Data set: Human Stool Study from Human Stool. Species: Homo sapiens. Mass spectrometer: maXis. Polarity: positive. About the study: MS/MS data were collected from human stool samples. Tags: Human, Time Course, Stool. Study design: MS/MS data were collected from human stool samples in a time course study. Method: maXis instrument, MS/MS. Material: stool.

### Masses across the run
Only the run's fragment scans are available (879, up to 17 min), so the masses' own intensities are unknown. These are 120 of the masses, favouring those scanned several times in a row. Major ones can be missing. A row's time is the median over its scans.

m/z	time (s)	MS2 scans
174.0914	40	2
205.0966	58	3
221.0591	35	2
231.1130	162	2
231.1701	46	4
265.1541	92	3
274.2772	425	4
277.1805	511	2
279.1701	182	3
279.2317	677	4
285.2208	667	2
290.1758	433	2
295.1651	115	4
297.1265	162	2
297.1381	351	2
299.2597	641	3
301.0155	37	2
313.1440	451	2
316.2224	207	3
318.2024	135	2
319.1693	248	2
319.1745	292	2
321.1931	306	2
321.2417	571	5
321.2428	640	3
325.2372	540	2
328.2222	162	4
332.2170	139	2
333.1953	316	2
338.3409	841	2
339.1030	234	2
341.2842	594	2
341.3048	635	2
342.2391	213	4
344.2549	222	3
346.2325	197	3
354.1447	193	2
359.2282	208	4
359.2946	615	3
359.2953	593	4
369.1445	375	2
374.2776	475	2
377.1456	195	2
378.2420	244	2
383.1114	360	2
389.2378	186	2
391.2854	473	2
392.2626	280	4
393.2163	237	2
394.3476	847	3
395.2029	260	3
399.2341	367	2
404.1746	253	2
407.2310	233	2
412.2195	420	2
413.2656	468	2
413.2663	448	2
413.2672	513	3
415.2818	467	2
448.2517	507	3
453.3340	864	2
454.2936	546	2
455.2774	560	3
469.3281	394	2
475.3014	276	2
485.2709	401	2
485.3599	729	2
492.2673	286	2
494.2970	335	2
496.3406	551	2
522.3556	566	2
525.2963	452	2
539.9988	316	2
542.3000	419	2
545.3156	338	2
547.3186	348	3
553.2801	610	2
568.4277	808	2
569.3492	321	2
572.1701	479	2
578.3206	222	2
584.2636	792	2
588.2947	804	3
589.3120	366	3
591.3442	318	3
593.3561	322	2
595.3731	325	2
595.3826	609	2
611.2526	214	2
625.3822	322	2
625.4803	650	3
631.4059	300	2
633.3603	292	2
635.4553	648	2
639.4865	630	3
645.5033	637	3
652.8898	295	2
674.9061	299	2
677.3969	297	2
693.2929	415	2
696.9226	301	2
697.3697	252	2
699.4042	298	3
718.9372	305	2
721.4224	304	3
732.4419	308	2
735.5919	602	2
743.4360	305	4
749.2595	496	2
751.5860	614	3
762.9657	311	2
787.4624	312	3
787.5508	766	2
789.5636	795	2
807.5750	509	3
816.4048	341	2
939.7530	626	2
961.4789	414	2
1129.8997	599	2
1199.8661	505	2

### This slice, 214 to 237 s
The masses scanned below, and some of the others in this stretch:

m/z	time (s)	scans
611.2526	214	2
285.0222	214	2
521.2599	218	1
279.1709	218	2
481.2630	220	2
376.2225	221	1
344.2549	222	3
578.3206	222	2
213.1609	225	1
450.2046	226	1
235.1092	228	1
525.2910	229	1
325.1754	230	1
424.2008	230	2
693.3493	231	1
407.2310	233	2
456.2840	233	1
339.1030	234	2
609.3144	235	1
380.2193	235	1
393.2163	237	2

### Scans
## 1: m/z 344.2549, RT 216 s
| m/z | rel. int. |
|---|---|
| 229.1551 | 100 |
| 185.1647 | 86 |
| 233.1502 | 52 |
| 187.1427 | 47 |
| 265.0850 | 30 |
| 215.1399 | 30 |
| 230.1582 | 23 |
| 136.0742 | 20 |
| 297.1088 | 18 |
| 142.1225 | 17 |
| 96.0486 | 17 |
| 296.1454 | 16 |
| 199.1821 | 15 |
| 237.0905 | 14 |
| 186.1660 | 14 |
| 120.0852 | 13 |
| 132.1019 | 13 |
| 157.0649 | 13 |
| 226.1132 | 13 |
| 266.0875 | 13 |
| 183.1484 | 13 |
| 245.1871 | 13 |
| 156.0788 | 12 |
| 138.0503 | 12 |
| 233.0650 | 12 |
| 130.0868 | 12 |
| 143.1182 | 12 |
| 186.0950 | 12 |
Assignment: Likely formula C17H33N3O4 ([M+H]+, ion C17H34N3O4+). This scan alone may not settle the call. (p = 0.79).
Chance of each structure for C17H33N3O4 [M+H]+:
  0.23 Val-Ile-Ile, CCC(C)C(NC(=O)C(NC(=O)C(N)C(C)C)C(C)CC)C(=O)O
  0.12 Val-Leu-Ile, CCC(C)C(NC(=O)C(CC(C)C)NC(=O)C(N)C(C)C)C(=O)O
  0.05 Val-Ile-Leu, CCC(C)C(NC(=O)C(N)C(C)C)C(=O)NC(CC(C)C)C(=O)O
  0.03 Val-Leu-Leu, CC(C)CC(NC(=O)C(CC(C)C)NC(=O)C(N)C(C)C)C(=O)O
  0.57 other
Annotated peaks:
  m/z 130.0868 C6H12NO2+
  m/z 132.1019 C6H14NO2+
  m/z 142.1225 C8H16NO+
  m/z 143.1182 C7H15N2O+
  m/z 157.0649 C11H9O+
  m/z 183.1484 C10H19N2O+
  m/z 185.1647 C10H21N2O+
  m/z 199.1821 C11H23N2O+
  m/z 215.1399 C10H19N2O3+
  m/z 229.1551 C11H21N2O3+
  m/z 233.1502 C10H21N2O4+
  m/z 245.1871 C12H25N2O3+

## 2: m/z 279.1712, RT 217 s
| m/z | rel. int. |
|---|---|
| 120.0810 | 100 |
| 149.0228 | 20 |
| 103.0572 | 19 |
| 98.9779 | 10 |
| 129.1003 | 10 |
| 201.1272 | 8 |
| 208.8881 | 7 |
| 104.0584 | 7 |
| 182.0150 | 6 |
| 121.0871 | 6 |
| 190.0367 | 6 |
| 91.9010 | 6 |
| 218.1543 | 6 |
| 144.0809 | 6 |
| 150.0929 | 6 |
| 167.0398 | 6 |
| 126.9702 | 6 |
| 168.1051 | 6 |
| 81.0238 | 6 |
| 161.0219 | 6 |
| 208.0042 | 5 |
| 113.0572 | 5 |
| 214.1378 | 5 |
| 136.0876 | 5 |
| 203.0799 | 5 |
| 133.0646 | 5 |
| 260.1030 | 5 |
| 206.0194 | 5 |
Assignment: Likely formula C15H22N2O3 ([M+H]+, ion C15H23N2O3+). (p = 0.77). Likely class: Carboxylic acids and derivatives.
Annotated peaks:
  m/z 120.0810 C8H10N+
  m/z 133.0646 C9H9O+
  m/z 144.0809 C10H10N+
  m/z 149.0228 C8H5O3+
  m/z 150.0929 C9H12NO+
  m/z 201.1272 C14H17O+
  m/z 218.1543 C14H20NO+

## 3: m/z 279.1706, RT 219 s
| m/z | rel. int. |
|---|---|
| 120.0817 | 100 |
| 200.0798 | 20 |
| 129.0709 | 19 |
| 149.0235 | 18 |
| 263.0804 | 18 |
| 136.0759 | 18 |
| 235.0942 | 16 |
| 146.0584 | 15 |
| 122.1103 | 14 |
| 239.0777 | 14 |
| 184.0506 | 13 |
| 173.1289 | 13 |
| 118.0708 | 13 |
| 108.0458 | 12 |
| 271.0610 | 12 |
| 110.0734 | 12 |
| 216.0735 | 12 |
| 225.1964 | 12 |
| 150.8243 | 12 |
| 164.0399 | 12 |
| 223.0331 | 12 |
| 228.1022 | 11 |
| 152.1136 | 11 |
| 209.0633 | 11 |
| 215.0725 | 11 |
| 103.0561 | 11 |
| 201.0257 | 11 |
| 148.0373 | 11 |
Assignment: Likely formula C15H22N2O3 ([M+H]+, ion C15H23N2O3+). Some main peaks are unassigned, so the spectrum may be mixed.

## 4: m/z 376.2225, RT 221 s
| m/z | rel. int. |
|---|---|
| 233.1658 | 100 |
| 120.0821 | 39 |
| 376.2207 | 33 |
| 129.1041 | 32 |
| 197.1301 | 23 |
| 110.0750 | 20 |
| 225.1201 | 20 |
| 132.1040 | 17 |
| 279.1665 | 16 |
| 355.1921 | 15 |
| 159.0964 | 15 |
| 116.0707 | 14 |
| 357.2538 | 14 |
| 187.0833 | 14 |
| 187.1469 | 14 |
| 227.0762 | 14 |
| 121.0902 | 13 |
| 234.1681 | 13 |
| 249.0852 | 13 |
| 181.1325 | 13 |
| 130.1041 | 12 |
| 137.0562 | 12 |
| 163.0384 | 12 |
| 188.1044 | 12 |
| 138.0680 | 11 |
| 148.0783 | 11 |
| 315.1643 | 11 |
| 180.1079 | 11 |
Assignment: Low-mass fragments fit 120.0821 C8H10N+, 116.0707 C5H10NO2+.

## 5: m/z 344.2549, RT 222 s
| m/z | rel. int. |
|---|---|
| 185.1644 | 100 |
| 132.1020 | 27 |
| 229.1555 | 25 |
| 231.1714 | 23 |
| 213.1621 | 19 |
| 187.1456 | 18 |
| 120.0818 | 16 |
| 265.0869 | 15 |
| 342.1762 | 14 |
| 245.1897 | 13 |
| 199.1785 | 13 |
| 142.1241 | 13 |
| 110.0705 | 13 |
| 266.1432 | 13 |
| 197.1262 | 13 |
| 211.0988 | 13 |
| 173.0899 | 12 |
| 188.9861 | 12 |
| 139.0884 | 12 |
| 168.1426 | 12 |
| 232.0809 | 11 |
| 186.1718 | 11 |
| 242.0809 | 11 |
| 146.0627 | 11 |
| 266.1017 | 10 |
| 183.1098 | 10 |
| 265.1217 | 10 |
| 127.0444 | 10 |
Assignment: Likely formula C17H33N3O4 ([M+H]+, ion C17H34N3O4+). (p = 0.74).
Annotated peaks:
  m/z 110.0705 C5H8N3+
  m/z 120.0818 C8H10N+
  m/z 132.1020 C6H14NO2+
  m/z 142.1241 C8H16NO+
  m/z 185.1644 C10H21N2O+
  m/z 187.1456 C9H19N2O2+
  m/z 229.1555 C11H21N2O3+
  m/z 231.1714 C11H23N2O3+
  m/z 245.1897 C15H23N3+•

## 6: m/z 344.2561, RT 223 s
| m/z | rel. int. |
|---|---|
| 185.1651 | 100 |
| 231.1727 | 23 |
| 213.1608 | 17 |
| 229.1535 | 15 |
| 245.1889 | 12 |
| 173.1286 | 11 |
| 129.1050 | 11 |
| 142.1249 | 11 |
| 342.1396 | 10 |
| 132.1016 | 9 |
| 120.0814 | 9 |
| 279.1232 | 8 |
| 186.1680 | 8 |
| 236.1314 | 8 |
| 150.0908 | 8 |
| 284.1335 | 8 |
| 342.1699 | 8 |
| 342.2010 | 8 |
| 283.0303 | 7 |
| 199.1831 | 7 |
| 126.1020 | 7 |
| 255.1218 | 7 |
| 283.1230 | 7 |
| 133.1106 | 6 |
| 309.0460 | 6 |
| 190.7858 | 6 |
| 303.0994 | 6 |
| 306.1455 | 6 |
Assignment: Tentative composition C17H34N3O4+. (p = 0.52).
Chance of each structure for C17H33N3O4 [M+H]+:
  0.05 Ile-Val-Leu, CCC(C)C(N)C(=O)NC(C(=O)NC(CC(C)C)C(=O)O)C(C)C
  0.04 Val-Ile-Ile, CCC(C)C(NC(=O)C(NC(=O)C(N)C(C)C)C(C)CC)C(=O)O
  0.04 Val-Ile-Leu, CCC(C)C(NC(=O)C(N)C(C)C)C(=O)NC(CC(C)C)C(=O)O
  0.87 other
Annotated peaks:
  m/z 120.0814 C8H10N+
  m/z 126.1020 C6H12N3+
  m/z 132.1016 C6H14NO2+
  m/z 150.0908 C9H12NO+
  m/z 173.1286 C8H17N2O2+
  m/z 185.1651 C10H21N2O+
  m/z 213.1608 C11H21N2O2+
  m/z 231.1727 C11H23N2O3+
  m/z 245.1889 C15H23N3+•

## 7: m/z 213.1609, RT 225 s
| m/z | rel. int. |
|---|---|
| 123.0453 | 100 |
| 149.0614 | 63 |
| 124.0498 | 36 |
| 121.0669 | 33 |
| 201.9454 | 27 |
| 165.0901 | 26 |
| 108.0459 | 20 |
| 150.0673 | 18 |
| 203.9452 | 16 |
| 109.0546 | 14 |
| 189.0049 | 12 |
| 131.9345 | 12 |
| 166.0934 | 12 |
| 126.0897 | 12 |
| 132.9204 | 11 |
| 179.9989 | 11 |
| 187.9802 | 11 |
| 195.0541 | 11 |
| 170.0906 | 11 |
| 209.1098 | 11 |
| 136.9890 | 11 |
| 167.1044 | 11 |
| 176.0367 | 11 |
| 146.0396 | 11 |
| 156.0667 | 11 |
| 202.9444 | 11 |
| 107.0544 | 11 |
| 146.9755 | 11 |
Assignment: Not annotated.

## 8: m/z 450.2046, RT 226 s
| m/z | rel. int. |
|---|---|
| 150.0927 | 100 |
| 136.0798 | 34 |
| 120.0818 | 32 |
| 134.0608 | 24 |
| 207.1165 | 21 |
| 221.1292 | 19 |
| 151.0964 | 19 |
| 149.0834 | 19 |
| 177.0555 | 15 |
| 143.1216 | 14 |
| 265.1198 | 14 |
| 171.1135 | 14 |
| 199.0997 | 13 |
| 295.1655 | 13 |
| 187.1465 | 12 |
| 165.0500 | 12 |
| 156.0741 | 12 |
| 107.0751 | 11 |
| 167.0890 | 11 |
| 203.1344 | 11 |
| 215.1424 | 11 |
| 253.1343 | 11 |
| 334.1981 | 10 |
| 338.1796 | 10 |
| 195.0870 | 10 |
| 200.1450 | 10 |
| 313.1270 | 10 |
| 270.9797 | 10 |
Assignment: Low-mass fragments fit 150.0927 C9H12NO+, 120.0818 C8H10N+. Tentative formulas, best first: C22H32N3O5S+, score 0.09.

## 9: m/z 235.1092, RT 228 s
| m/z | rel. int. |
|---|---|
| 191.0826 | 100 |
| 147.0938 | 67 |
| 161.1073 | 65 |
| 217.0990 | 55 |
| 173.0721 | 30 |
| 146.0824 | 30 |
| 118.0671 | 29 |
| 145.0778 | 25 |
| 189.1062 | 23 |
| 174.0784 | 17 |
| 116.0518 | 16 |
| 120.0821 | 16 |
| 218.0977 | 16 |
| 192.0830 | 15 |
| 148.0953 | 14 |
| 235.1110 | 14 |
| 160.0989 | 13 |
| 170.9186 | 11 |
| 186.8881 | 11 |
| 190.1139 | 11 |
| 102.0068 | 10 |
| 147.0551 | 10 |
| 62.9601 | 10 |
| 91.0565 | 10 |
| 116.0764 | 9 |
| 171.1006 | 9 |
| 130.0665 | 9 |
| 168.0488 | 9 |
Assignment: Tentative composition C12H15N2O3+. (p = 0.52).
Annotated peaks:
  m/z 120.0821 C8H10N+
  m/z 130.0665 C9H8N+
  m/z 146.0824 C6H12NO3+
  m/z 147.0551 C8H7N2O+
  m/z 160.0989 C10H12N2+•
  m/z 161.1073 C10H13N2+
  m/z 173.0721 C10H9N2O+
  m/z 174.0784 C10H10N2O+•
  m/z 191.0826 C10H11N2O2+
  m/z 217.0990 C12H13N2O2+
  m/z 235.1110 C12H15N2O3+ precursor

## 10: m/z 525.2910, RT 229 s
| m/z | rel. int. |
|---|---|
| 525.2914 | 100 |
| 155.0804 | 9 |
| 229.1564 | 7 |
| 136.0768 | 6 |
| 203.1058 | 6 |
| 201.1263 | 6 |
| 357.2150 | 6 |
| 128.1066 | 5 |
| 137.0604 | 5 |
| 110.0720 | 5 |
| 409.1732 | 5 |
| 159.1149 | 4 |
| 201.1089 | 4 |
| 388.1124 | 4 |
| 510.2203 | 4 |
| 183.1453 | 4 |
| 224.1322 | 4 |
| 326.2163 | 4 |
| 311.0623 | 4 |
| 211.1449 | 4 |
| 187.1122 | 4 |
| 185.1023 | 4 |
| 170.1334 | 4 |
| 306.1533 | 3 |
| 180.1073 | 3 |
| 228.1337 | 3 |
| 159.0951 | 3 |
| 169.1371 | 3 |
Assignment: Tentative composition C22H46NaO12+. Another ion of the same compound would help confirm this.

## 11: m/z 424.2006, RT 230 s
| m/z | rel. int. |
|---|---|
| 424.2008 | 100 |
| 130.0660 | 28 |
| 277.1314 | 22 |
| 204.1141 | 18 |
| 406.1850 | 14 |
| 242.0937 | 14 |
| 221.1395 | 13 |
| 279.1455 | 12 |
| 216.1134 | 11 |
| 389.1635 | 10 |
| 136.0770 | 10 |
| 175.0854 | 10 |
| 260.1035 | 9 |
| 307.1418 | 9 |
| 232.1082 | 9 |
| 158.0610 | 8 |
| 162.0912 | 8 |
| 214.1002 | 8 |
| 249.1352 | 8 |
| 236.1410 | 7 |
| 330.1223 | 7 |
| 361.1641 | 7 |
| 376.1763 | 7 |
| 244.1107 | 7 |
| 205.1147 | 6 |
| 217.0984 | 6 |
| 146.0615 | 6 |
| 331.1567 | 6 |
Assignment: Mass differences fit H2O + NH3 to 389.1635. Low-mass fragments fit 136.0770 C8H10NO+, 130.0660 C9H8N+.

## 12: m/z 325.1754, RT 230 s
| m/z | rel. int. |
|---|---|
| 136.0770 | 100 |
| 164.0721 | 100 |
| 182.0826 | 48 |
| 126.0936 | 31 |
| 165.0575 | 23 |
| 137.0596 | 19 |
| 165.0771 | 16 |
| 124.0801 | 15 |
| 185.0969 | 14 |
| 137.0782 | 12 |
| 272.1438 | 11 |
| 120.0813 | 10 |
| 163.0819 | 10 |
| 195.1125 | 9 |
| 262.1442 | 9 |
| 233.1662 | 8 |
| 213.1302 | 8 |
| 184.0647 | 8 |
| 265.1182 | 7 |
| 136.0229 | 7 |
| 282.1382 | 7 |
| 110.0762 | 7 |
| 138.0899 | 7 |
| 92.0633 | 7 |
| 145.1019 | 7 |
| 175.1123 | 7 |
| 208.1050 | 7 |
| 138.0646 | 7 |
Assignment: Tentative composition C16H25N2O5+. This spectrum alone may not be enough to confirm it. (p = 0.72).
Annotated peaks:
  m/z 120.0813 C8H10N+
  m/z 136.0770 C8H10NO+
  m/z 137.0596 C8H9O2+
  m/z 145.1019 C11H13+
  m/z 164.0721 C9H10NO2+
  m/z 165.0575 C12H7N+•
  m/z 175.1123 C12H15O+
  m/z 182.0826 C9H12NO3+
  m/z 185.0969 C13H13O+
  m/z 195.1125 C10H15N2O2+
  m/z 233.1662 C14H21N2O+
  m/z 262.1442 C15H20NO3+
  m/z 265.1182 C13H17N2O4+

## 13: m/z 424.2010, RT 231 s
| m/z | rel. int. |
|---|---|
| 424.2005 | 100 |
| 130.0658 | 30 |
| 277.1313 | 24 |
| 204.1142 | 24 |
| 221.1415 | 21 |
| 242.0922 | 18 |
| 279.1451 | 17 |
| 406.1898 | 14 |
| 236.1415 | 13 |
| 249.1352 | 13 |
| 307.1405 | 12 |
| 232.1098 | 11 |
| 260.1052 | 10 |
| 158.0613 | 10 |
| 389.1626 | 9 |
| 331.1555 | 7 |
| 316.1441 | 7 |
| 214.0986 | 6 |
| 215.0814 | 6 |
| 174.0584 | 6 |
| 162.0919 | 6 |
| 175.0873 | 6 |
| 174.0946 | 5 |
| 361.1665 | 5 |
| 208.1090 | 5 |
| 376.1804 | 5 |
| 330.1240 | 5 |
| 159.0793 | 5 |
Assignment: Mass differences fit H2O to 406.1898. Low-mass fragments fit 130.0658 C9H8N+.

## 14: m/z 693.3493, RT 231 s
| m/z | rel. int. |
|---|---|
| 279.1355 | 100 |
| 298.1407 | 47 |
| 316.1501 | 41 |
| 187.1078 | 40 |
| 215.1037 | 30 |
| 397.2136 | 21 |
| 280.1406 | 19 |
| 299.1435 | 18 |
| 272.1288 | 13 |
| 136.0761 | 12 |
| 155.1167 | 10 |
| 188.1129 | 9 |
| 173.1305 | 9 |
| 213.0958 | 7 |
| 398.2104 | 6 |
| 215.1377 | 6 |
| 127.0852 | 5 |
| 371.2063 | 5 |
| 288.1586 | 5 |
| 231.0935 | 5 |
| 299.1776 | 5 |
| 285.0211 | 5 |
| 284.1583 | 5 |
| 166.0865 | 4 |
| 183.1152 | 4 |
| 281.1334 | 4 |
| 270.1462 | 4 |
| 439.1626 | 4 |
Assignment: Likely formula C32H48N6O11 ([M+H]+, ion C32H49N6O11+). (p = 0.95).
Chance of each structure for C32H48N6O11 [M+H]+:
  0.20 CC(C)C(NC(=O)C(N)CC(=O)O)C(=O)NC(C(=O)NC(C(=O)N1CCCC1C(=O)NC(Cc1ccc(O)cc1)C(=O)O)C(C)C)C(C)O (in silico)
  0.80 other
Annotated peaks:
  m/z 136.0761 C8H10NO+
  m/z 166.0865 C9H12NO2+
  m/z 187.1078 C8H15N2O3+
  m/z 270.1462 C12H20N3O4+
  m/z 272.1288 C16H18NO3+
  m/z 284.1583 C8H22N5O6+
  m/z 298.1407 C13H20N3O5+
  m/z 299.1776 C18H23N2O2+
  m/z 316.1501 C13H22N3O6+
  m/z 397.2136 C23H29N2O4+
  m/z 398.2104 C22H28N3O4+
  m/z 439.1626 C21H27O10+

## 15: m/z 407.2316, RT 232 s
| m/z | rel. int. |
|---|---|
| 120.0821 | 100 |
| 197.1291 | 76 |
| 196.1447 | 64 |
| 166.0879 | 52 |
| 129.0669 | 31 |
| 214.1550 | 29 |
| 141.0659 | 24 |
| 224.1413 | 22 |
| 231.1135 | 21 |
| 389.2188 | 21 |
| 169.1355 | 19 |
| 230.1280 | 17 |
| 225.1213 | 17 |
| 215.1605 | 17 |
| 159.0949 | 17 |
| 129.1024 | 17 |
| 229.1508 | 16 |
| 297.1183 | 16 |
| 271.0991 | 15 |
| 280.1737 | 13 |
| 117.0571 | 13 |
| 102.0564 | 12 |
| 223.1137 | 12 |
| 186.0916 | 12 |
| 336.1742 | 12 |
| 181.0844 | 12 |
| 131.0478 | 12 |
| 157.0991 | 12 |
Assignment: Tentative composition C20H31N4O5+. This scan alone may not settle the call. (p = 0.71).
Annotated peaks:
  m/z 102.0564 C4H8NO2+
  m/z 117.0571 C8H7N+•
  m/z 120.0821 C8H10N+
  m/z 129.0669 C5H9N2O2+
  m/z 129.1024 C6H13N2O+
  m/z 131.0478 C7H5N3+•
  m/z 141.0659 C6H9N2O2+
  m/z 166.0879 C9H12NO2+
  m/z 181.0844 C8H11N3O2+•
  m/z 186.0916 C12H12NO+
  m/z 196.1447 C10H18N3O+
  m/z 197.1291 C10H17N2O2+
  m/z 214.1550 C10H20N3O2+
  m/z 223.1137 C16H15O+
  m/z 225.1213 C6H17N4O5+
  m/z 230.1280 C13H16N3O+
  m/z 231.1135 C13H15N2O2+
  m/z 297.1183 C12H17N4O5+
  m/z 389.2188 C20H29N4O4+

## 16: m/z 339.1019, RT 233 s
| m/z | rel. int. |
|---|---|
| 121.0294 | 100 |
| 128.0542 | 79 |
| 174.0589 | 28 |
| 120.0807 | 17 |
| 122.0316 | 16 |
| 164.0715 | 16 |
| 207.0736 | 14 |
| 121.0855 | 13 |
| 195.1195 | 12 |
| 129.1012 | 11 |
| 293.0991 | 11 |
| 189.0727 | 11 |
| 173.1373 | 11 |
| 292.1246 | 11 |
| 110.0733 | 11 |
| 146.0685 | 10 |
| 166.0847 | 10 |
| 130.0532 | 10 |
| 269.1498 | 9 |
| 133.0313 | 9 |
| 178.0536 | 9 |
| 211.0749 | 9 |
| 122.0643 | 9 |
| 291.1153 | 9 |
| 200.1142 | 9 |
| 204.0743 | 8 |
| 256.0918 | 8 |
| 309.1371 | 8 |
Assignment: Low-mass fragments fit 121.0855 C5H13O3+, 120.0807 C8H10N+. Tentative formulas, best first: C15H19N2O5S+, score 0.29.

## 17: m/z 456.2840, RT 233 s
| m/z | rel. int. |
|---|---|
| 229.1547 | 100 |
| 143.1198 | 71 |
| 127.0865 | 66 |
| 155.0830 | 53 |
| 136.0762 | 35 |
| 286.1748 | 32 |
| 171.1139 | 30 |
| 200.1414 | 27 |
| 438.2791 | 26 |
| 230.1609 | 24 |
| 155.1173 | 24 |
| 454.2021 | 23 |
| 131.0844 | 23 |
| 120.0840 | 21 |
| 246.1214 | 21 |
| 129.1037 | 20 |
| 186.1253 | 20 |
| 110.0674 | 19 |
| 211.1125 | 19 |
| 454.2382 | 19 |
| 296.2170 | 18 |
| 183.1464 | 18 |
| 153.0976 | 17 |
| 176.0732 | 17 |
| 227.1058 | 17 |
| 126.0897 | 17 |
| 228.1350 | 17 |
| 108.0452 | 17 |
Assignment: Low-mass fragments fit 129.1037 C6H13N2O+, 108.0452 C6H6NO+.

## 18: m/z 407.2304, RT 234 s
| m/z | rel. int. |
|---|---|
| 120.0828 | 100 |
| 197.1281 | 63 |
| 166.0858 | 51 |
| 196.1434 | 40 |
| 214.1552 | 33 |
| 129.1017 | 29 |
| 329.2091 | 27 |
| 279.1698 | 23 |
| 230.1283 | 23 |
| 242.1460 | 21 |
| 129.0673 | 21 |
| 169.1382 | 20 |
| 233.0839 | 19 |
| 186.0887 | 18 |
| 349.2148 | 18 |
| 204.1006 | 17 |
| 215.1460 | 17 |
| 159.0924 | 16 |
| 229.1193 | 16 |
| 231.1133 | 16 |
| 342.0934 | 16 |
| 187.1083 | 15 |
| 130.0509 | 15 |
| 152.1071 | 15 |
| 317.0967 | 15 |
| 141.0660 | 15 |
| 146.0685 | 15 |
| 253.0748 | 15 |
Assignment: Tentative composition C20H31N4O5+. This scan alone may not settle the call. (p = 0.75).
Annotated peaks:
  m/z 129.0673 C5H9N2O2+
  m/z 129.1017 C6H13N2O+
  m/z 130.0509 C5H8NO3+
  m/z 141.0660 C6H9N2O2+
  m/z 152.1071 C9H14NO+
  m/z 159.0924 C10H11N2+
  m/z 166.0858 C9H12NO2+
  m/z 186.0887 C7H12N3O3+
  m/z 187.1083 C8H15N2O3+
  m/z 197.1281 C10H17N2O2+
  m/z 214.1552 C10H20N3O2+
  m/z 229.1193 C10H17N2O4+
  m/z 230.1283 C13H16N3O+
  m/z 231.1133 C13H15N2O2+
  m/z 279.1698 C15H23N2O3+
  m/z 329.2091 C16H29N2O5+
  m/z 349.2148 C19H29N2O4+

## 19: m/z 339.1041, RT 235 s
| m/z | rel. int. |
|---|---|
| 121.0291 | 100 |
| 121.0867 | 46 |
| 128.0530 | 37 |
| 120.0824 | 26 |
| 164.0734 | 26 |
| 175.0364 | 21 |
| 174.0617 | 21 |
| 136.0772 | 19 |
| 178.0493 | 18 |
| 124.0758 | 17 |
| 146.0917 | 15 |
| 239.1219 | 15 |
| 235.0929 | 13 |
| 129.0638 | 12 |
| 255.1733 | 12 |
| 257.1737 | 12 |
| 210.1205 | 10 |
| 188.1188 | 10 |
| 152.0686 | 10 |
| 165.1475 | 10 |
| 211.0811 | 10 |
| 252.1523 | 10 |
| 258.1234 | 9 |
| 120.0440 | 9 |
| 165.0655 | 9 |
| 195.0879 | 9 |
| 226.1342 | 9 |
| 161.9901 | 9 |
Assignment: Low-mass fragments fit 146.0917 C5H12N3O2+, 136.0772 C8H10NO+, 121.0867 C5H13O3+.

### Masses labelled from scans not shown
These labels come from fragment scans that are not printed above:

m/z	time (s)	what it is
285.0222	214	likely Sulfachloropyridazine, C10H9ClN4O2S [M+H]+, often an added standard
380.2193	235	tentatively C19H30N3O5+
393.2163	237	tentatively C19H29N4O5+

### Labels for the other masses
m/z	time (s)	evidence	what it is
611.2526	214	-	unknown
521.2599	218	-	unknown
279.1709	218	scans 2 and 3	probably C15H22N2O3 [M+H]+
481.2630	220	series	likely an ethoxylated polymer, one of a series 44.026 Da apart in neutral mass
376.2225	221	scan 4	unknown
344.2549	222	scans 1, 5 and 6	probably C17H33N3O4 [M+H]+
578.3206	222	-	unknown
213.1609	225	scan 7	unknown
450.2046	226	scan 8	unknown
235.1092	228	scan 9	tentatively C12H15N2O3+
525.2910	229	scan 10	tentatively C22H46NaO12+, in a PEG-type series, so probably a contaminant
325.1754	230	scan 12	tentatively C16H25N2O5+
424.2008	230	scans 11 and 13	unknown
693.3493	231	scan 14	probably C32H48N6O11 [M+H]+
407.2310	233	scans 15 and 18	tentatively C20H31N4O5+
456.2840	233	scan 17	unknown
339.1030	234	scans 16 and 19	unknown
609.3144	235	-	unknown